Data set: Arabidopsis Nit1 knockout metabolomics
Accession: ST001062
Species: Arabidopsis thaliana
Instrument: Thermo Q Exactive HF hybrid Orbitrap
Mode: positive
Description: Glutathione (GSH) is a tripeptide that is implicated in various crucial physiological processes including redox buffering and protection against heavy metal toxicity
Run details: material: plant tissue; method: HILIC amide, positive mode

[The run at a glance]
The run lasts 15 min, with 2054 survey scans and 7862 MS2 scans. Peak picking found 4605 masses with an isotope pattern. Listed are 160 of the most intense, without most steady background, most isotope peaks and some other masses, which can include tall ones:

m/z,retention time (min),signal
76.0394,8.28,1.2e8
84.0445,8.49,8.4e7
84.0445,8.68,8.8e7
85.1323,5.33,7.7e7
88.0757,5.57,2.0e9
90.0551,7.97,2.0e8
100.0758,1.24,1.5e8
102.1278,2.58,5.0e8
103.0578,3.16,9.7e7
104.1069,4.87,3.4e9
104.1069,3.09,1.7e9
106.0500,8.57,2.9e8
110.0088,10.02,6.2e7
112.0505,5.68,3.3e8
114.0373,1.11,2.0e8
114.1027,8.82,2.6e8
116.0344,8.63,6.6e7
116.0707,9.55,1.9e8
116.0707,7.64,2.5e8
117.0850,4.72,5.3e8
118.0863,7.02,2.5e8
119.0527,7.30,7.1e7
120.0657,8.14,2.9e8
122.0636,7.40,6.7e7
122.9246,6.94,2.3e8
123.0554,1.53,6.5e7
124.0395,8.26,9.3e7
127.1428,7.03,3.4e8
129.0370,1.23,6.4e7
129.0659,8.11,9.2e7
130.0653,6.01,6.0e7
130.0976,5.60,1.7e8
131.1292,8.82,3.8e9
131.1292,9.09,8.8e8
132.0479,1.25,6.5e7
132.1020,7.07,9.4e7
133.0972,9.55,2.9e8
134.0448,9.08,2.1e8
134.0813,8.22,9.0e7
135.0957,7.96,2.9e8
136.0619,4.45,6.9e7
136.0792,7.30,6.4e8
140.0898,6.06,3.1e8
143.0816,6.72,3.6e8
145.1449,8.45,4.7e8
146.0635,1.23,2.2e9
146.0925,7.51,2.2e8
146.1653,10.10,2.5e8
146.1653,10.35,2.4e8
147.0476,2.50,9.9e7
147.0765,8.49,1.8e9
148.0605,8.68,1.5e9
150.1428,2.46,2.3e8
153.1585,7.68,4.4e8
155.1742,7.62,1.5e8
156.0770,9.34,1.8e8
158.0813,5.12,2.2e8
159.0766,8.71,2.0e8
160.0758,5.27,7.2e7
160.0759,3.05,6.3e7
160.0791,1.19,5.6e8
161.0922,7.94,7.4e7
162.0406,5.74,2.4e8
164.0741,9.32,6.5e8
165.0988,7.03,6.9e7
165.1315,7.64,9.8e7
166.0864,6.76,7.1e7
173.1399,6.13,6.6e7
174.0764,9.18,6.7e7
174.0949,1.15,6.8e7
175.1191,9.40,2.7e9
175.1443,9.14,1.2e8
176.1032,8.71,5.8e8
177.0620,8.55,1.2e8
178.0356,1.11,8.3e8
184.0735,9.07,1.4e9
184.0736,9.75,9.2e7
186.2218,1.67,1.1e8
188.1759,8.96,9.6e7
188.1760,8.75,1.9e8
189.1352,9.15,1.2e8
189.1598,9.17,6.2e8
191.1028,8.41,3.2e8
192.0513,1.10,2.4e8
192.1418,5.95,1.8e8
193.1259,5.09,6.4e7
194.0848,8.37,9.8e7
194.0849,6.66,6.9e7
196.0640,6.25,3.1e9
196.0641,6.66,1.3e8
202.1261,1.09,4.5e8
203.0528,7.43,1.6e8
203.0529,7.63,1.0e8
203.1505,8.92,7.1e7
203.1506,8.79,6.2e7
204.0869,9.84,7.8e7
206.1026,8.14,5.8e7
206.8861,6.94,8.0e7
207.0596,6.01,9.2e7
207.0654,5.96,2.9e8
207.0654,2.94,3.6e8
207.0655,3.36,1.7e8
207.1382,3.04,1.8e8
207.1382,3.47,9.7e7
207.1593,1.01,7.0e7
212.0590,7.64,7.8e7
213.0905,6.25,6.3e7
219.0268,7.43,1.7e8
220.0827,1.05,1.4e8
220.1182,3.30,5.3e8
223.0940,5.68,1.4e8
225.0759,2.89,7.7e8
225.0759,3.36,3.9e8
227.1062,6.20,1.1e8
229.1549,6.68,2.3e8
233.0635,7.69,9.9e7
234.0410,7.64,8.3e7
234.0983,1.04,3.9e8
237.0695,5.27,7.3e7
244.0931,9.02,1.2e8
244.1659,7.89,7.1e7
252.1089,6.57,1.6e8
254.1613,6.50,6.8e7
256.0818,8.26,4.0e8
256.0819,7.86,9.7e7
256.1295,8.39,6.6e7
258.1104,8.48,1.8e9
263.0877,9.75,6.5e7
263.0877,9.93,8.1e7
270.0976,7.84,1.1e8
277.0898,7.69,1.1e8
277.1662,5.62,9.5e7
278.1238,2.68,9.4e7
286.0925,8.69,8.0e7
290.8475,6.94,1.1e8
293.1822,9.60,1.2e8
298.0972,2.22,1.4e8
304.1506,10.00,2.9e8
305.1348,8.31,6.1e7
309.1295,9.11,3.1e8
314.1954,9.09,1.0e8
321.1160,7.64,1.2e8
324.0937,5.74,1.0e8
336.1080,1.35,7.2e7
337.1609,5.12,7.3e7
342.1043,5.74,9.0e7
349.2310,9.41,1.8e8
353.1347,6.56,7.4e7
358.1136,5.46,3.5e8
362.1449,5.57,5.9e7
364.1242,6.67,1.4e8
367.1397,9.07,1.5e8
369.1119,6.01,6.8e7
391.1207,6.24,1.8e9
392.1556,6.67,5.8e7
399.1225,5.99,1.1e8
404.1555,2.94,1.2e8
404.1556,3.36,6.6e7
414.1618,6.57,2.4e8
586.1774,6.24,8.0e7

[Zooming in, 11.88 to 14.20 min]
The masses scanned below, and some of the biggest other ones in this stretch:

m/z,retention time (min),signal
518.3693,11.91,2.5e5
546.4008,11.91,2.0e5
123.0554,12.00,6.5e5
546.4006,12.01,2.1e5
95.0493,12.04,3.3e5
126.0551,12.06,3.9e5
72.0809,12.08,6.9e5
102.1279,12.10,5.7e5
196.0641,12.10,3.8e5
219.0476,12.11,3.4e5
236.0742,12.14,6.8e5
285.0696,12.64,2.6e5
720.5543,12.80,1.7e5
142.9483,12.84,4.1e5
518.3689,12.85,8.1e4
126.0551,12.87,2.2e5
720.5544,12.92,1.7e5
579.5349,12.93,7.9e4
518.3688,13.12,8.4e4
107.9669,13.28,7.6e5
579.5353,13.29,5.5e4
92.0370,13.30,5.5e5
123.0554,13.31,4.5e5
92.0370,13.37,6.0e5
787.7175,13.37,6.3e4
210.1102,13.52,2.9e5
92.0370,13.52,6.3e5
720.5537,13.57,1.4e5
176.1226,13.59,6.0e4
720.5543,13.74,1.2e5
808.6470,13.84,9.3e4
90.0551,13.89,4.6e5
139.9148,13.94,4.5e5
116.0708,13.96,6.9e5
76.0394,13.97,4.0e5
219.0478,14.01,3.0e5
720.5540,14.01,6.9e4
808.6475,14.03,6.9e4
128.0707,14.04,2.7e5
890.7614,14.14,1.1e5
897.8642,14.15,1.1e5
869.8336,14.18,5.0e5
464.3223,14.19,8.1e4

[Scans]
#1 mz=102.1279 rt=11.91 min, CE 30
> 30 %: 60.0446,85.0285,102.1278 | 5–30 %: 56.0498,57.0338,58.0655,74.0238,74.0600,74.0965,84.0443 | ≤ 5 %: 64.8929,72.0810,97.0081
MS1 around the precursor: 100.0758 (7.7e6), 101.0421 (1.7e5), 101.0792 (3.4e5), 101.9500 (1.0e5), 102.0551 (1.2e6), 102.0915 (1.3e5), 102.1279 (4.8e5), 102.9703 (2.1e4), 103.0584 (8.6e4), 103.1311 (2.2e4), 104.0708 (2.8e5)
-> The ion is C6H16N+. The spectrum may be mixed.

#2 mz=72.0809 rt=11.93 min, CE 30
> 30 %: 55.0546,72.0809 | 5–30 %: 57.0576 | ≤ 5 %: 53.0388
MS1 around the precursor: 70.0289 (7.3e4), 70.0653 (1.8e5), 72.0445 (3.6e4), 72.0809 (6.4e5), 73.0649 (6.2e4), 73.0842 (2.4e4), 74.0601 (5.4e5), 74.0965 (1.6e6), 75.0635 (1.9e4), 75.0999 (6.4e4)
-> The ion is C4H10N+. Possibly formed in the source. Estimated probability 1.00.
Peak assignments:
  55.0546 C4H7+ loss of NH3
  72.0809 C4H10N+ precursor

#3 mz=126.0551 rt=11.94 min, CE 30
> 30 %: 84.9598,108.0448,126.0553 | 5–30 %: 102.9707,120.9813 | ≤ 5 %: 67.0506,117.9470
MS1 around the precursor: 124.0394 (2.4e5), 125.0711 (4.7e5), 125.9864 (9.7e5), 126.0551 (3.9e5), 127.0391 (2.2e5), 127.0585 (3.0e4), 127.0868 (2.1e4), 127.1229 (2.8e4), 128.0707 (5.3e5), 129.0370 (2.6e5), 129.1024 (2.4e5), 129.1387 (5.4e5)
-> The ion is C6H8NO2+. Much of the strong signal is not assigned to this ion. The spectrum may be mixed.

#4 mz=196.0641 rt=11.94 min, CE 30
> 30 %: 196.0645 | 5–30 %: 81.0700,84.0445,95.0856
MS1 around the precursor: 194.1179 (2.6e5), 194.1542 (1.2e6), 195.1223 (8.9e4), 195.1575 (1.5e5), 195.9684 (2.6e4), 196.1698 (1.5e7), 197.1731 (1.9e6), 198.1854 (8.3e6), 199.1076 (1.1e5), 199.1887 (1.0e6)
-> [M+H]+ of C6H13NO4S, probably MES, O=S(=O)(O)CCN1CCOCC1. A better scan would help confirm this. Estimated probability 0.88. The spectrum may be mixed.
Structure candidates for C6H13NO4S [M+H]+, most likely first:
  MES, O=S(=O)(O)CCN1CCOCC1, p=0.88
  something else, p=0.12
Peak assignments:
  81.0700 C6H9+
  84.0445 C4H6NO+
  196.0645 C6H14NO4S+ precursor

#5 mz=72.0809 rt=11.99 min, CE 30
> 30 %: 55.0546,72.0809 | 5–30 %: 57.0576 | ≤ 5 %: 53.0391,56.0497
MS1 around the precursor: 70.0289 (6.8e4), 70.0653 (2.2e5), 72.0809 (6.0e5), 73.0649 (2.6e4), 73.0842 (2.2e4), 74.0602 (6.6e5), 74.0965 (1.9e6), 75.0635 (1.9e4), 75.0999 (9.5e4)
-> The ion is C4H10N+. Possibly formed in the source. Estimated probability 1.00.
Peak assignments:
  55.0546 C4H7+ loss of NH3
  72.0809 C4H10N+ precursor

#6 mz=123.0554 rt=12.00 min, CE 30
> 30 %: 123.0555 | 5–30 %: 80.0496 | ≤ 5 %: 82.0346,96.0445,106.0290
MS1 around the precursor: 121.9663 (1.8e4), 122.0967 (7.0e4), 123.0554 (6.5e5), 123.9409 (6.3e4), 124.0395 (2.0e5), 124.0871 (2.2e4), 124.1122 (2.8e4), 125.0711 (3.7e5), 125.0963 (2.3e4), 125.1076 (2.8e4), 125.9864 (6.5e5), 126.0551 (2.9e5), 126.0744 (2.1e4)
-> [M+H]+ of C6H6N2O, probably Nicotinamide, NC(=O)c1cccnc1. Estimated probability 0.75. Likely class: Pyridines and derivatives.
Structure candidates for C6H6N2O [M+H]+, most likely first:
  Nicotinamide, NC(=O)c1cccnc1, p=0.75
  something else, p=0.25
Peak assignments:
  80.0496 C5H6N+ loss of HNCO
  96.0445 C5H6NO+ loss of HCN
  106.0290 C6H4NO+ loss of NH3
  123.0555 C6H7N2O+ precursor

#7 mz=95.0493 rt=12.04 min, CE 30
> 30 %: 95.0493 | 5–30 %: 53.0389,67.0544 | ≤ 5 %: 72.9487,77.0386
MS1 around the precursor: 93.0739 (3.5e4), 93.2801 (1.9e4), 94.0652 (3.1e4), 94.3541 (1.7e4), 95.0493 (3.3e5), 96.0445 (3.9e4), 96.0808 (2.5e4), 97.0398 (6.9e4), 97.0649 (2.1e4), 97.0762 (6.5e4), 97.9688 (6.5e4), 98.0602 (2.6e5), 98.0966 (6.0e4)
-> The ion is C6H7O+. Possibly formed in the source. Estimated probability 1.00.
Peak assignments:
  53.0389 C4H5+ loss of C2H2O
  67.0544 C5H7+ loss of CO
  77.0386 C6H5+ loss of H2O
  95.0493 C6H7O+ precursor

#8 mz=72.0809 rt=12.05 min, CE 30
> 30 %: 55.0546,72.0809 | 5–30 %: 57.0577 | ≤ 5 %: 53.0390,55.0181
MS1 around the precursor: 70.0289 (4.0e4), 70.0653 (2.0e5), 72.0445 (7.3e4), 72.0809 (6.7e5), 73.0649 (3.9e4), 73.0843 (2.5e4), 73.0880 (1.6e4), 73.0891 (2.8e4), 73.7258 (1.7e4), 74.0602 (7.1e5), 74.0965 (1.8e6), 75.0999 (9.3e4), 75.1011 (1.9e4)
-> The ion is C4H10N+. Possibly formed in the source. Estimated probability 1.00.
Peak assignments:
  55.0546 C4H7+ loss of NH3
  72.0809 C4H10N+ precursor

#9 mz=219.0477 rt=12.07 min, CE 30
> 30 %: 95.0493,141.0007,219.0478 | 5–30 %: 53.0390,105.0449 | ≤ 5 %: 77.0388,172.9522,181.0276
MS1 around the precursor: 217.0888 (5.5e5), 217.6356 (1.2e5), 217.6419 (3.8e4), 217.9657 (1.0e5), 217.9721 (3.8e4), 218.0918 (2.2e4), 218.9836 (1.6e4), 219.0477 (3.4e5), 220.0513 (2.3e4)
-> [M+H]+ of C12H10O2S, probably Diphenylsulfone, O=S(=O)(c1ccccc1)c1ccccc1. Estimated probability 0.90. Likely class: Benzene and substituted derivatives.
Structure candidates for C12H10O2S [M+H]+, most likely first:
  Diphenylsulfone, O=S(=O)(c1ccccc1)c1ccccc1, p=0.90
  something else, p=0.10
Peak assignments:
  53.0390 C4H5+
  95.0493 C6H7O+
  141.0007 C6H5O2S+ (*S(=O)(=O)c1ccccc1)
  219.0478 C12H11O2S+ precursor

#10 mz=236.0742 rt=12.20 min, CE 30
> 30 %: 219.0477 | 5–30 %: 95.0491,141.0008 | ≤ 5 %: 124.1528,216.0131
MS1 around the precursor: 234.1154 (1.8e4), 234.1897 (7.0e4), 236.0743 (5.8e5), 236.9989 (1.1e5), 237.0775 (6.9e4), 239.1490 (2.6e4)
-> C12H10O2S, seen as [M+NH4]+; assigned to Diphenylsulfone, O=S(=O)(c1ccccc1)c1ccccc1. Estimated probability 0.95. Likely class: Benzene and substituted derivatives.
Structure candidates for C12H10O2S [M+NH4]+, most likely first:
  Diphenylsulfone, O=S(=O)(c1ccccc1)c1ccccc1, p=0.95
  something else, p=0.05
Peak assignments:
  95.0491 C6H7O+
  141.0008 C6H5O2S+ (*S(=O)(=O)c1ccccc1)
  219.0477 C12H11O2S+ loss of NH3

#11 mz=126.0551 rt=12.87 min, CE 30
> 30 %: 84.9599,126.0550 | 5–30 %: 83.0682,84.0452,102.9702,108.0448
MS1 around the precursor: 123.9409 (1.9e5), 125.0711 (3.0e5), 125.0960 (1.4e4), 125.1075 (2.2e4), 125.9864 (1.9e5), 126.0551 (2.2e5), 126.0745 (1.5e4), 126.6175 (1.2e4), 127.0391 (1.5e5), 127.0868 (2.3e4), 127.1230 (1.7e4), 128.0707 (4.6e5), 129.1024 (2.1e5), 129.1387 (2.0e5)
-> Ion formula probably C6H8NO2+.

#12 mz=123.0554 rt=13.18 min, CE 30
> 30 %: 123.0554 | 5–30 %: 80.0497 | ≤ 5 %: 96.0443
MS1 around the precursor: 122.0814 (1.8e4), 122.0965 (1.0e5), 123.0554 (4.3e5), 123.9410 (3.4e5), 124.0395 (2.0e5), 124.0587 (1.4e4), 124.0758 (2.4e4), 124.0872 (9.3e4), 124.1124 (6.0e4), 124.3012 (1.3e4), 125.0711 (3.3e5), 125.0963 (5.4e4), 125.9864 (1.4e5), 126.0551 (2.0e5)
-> C6H6N2O, seen as [M+H]+; assigned to Nicotinamide, NC(=O)c1cccnc1. Estimated probability 0.93. Likely class: Pyridines and derivatives.
Structure candidates for C6H6N2O [M+H]+, most likely first:
  Nicotinamide, NC(=O)c1cccnc1, p=0.93
  Isonicotinamide, NC(=O)c1ccncc1, p=0.04
  something else, p=0.03
Peak assignments:
  80.0497 C5H6N+ loss of HNCO
  96.0443 C5H6NO+ loss of HCN
  123.0554 C6H7N2O+ precursor

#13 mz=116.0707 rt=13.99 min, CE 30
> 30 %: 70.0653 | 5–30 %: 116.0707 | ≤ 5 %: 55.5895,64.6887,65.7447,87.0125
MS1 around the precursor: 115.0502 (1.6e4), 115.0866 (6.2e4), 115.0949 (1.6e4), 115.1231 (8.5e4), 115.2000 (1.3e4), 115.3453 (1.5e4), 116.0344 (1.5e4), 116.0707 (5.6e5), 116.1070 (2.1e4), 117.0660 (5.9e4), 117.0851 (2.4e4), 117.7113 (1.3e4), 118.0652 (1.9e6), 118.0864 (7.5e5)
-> Ion C5H10NO2+, likely [M+H]+ of C5H9NO2; structure open. Estimated probability 0.73. Likely class: Carboxylic acids and derivatives. A better scan would help confirm this.
Structure candidates for C5H9NO2 [M+H]+, most likely first:
  Proline, O=C(O)C1CCCN1, p=0.32
  something else, p=0.68
Peak assignments:
  70.0653 C4H8N+ loss of CH2O2
  116.0707 C5H10NO2+ precursor

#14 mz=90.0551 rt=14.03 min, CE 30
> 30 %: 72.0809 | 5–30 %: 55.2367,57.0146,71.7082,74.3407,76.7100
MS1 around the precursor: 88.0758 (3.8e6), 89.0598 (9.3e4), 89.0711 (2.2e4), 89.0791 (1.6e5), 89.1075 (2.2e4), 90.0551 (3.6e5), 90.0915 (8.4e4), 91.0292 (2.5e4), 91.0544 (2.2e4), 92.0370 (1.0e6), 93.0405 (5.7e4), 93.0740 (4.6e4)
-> The ion is C3H8NO2+. A better scan would help confirm this. Much of the strong signal is not assigned to this ion.

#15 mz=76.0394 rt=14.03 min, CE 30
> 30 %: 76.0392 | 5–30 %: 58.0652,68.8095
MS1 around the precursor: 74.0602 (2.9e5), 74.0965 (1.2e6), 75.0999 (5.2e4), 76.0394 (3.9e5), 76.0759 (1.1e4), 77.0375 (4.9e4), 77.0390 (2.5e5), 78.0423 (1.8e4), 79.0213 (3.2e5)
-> The ion is C2H6NO2+. A better scan would help confirm this.

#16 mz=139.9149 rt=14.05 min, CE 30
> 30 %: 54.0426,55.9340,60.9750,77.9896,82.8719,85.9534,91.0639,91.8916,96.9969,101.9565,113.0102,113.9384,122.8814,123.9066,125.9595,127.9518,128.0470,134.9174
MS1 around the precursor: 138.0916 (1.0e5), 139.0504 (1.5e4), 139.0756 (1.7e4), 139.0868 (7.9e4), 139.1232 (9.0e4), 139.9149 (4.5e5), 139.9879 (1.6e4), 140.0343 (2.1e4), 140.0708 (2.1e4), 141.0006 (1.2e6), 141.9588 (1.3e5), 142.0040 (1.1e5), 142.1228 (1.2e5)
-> Reads as inorganic or metal-containing ion. Estimated probability 0.65.

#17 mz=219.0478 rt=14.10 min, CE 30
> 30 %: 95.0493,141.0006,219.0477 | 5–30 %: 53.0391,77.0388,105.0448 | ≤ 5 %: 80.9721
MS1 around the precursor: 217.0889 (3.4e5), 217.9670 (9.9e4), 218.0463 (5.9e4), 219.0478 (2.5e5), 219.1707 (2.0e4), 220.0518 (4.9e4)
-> [M+H]+ of C12H10O2S, probably Diphenylsulfone, O=S(=O)(c1ccccc1)c1ccccc1. Estimated probability 0.90. Likely class: Benzene and substituted derivatives.
Structure candidates for C12H10O2S [M+H]+, most likely first:
  Diphenylsulfone, O=S(=O)(c1ccccc1)c1ccccc1, p=0.90
  something else, p=0.10
Peak assignments:
  53.0391 C4H5+
  77.0388 C6H5+ phenyl
  95.0493 C6H7O+
  141.0006 C6H5O2S+ (*S(=O)(=O)c1ccccc1)
  219.0477 C12H11O2S+ precursor

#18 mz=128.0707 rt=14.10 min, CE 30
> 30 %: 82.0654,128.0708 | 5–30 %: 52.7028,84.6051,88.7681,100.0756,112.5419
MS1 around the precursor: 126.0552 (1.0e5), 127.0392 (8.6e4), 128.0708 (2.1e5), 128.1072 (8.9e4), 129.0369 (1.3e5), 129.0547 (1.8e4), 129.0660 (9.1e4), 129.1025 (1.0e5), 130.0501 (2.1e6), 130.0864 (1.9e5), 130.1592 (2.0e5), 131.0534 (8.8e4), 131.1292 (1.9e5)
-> Ion C6H10NO2+, likely [M+H]+ of C6H9NO2; structure open. A better scan would help confirm this. Estimated probability 0.73.
Peak assignments:
  82.0654 C5H8N+ loss of CH2O2
  100.0756 C5H10NO+ loss of CO
  128.0708 C6H10NO2+ precursor

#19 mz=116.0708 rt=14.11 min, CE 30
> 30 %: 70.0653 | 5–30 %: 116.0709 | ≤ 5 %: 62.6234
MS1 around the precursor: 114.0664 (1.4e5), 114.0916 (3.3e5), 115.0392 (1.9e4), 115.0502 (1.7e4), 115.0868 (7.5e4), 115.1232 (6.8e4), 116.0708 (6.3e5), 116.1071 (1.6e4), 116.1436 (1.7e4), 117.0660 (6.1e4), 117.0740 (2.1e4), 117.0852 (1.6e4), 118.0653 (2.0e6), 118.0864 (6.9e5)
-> [M+H]+ of C5H9NO2, probably Proline, O=C(O)C1CCCN1. Estimated probability 0.84. Likely class: Carboxylic acids and derivatives. A better scan would help confirm this.
Structure candidates for C5H9NO2 [M+H]+, most likely first:
  Proline, O=C(O)C1CCCN1, p=0.84
  something else, p=0.16
Peak assignments:
  70.0653 C4H8N+ pyrrolinium (proline/pyrrolidine immonium)
  116.0709 C5H10NO2+ precursor

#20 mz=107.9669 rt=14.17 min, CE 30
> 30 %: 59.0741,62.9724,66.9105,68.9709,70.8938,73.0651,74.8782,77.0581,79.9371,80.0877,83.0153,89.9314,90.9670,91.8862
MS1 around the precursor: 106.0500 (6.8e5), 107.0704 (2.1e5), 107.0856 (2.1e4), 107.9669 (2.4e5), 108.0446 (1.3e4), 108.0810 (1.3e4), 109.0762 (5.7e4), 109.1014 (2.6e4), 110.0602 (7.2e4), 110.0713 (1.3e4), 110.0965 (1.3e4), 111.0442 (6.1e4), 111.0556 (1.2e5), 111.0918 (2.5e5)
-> Reads as inorganic or metal-containing ion. Estimated probability 0.65.

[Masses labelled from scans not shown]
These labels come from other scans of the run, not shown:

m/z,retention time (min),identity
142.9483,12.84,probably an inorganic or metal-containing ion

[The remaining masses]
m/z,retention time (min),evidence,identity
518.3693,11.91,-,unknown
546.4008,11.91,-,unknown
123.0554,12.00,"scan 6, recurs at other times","likely Nicotinamide, C6H6N2O [M+H]+ (perhaps background, or a peak's tail)"
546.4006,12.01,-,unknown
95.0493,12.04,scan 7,C6H7O+
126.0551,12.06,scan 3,probably C6H8NO2+ (the spectrum may be mixed)
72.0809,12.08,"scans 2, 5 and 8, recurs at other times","C4H10N+ (perhaps background, or a peak's tail)"
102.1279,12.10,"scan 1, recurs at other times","probably C6H16N+ (the spectrum may be mixed) (perhaps background, or a peak's tail)"
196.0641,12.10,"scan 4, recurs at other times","likely MES, C6H13NO4S [M+H]+ (the spectrum may be mixed), usually a lab contaminant (perhaps background, or a peak's tail)"
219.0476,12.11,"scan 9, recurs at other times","likely Diphenylsulfone, C12H10O2S [M+H]+, usually a lab contaminant (perhaps background, or a peak's tail)"
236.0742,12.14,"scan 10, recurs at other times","Diphenylsulfone, C12H10O2S [M+NH4]+, usually a lab contaminant (perhaps background, or a peak's tail)"
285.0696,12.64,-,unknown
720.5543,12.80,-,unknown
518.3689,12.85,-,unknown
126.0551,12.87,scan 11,tentatively C6H8NO2+
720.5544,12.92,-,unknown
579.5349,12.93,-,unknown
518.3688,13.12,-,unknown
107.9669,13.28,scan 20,probably an inorganic or metal-containing ion
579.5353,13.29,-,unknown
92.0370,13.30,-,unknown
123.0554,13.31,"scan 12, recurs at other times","Nicotinamide, C6H6N2O [M+H]+ (perhaps background, or a peak's tail)"
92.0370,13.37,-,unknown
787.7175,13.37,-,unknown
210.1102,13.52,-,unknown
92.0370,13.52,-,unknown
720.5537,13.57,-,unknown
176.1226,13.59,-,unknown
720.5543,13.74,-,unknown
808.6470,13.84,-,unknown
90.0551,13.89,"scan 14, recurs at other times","probably C3H8NO2+ (the spectrum may be mixed) (perhaps background, or a peak's tail)"
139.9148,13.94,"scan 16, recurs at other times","probably an inorganic or metal-containing ion (perhaps background, or a peak's tail)"
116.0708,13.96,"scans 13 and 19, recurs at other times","likely Proline, C5H9NO2 [M+H]+ (perhaps background, or a peak's tail)"
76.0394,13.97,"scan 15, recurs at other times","probably C2H6NO2+ (perhaps background, or a peak's tail)"
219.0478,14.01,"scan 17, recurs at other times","likely Diphenylsulfone, C12H10O2S [M+H]+, usually a lab contaminant (perhaps background, or a peak's tail)"
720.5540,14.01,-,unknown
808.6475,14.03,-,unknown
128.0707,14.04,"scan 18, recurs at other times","probably C6H9NO2 [M+H]+ (perhaps background, or a peak's tail)"
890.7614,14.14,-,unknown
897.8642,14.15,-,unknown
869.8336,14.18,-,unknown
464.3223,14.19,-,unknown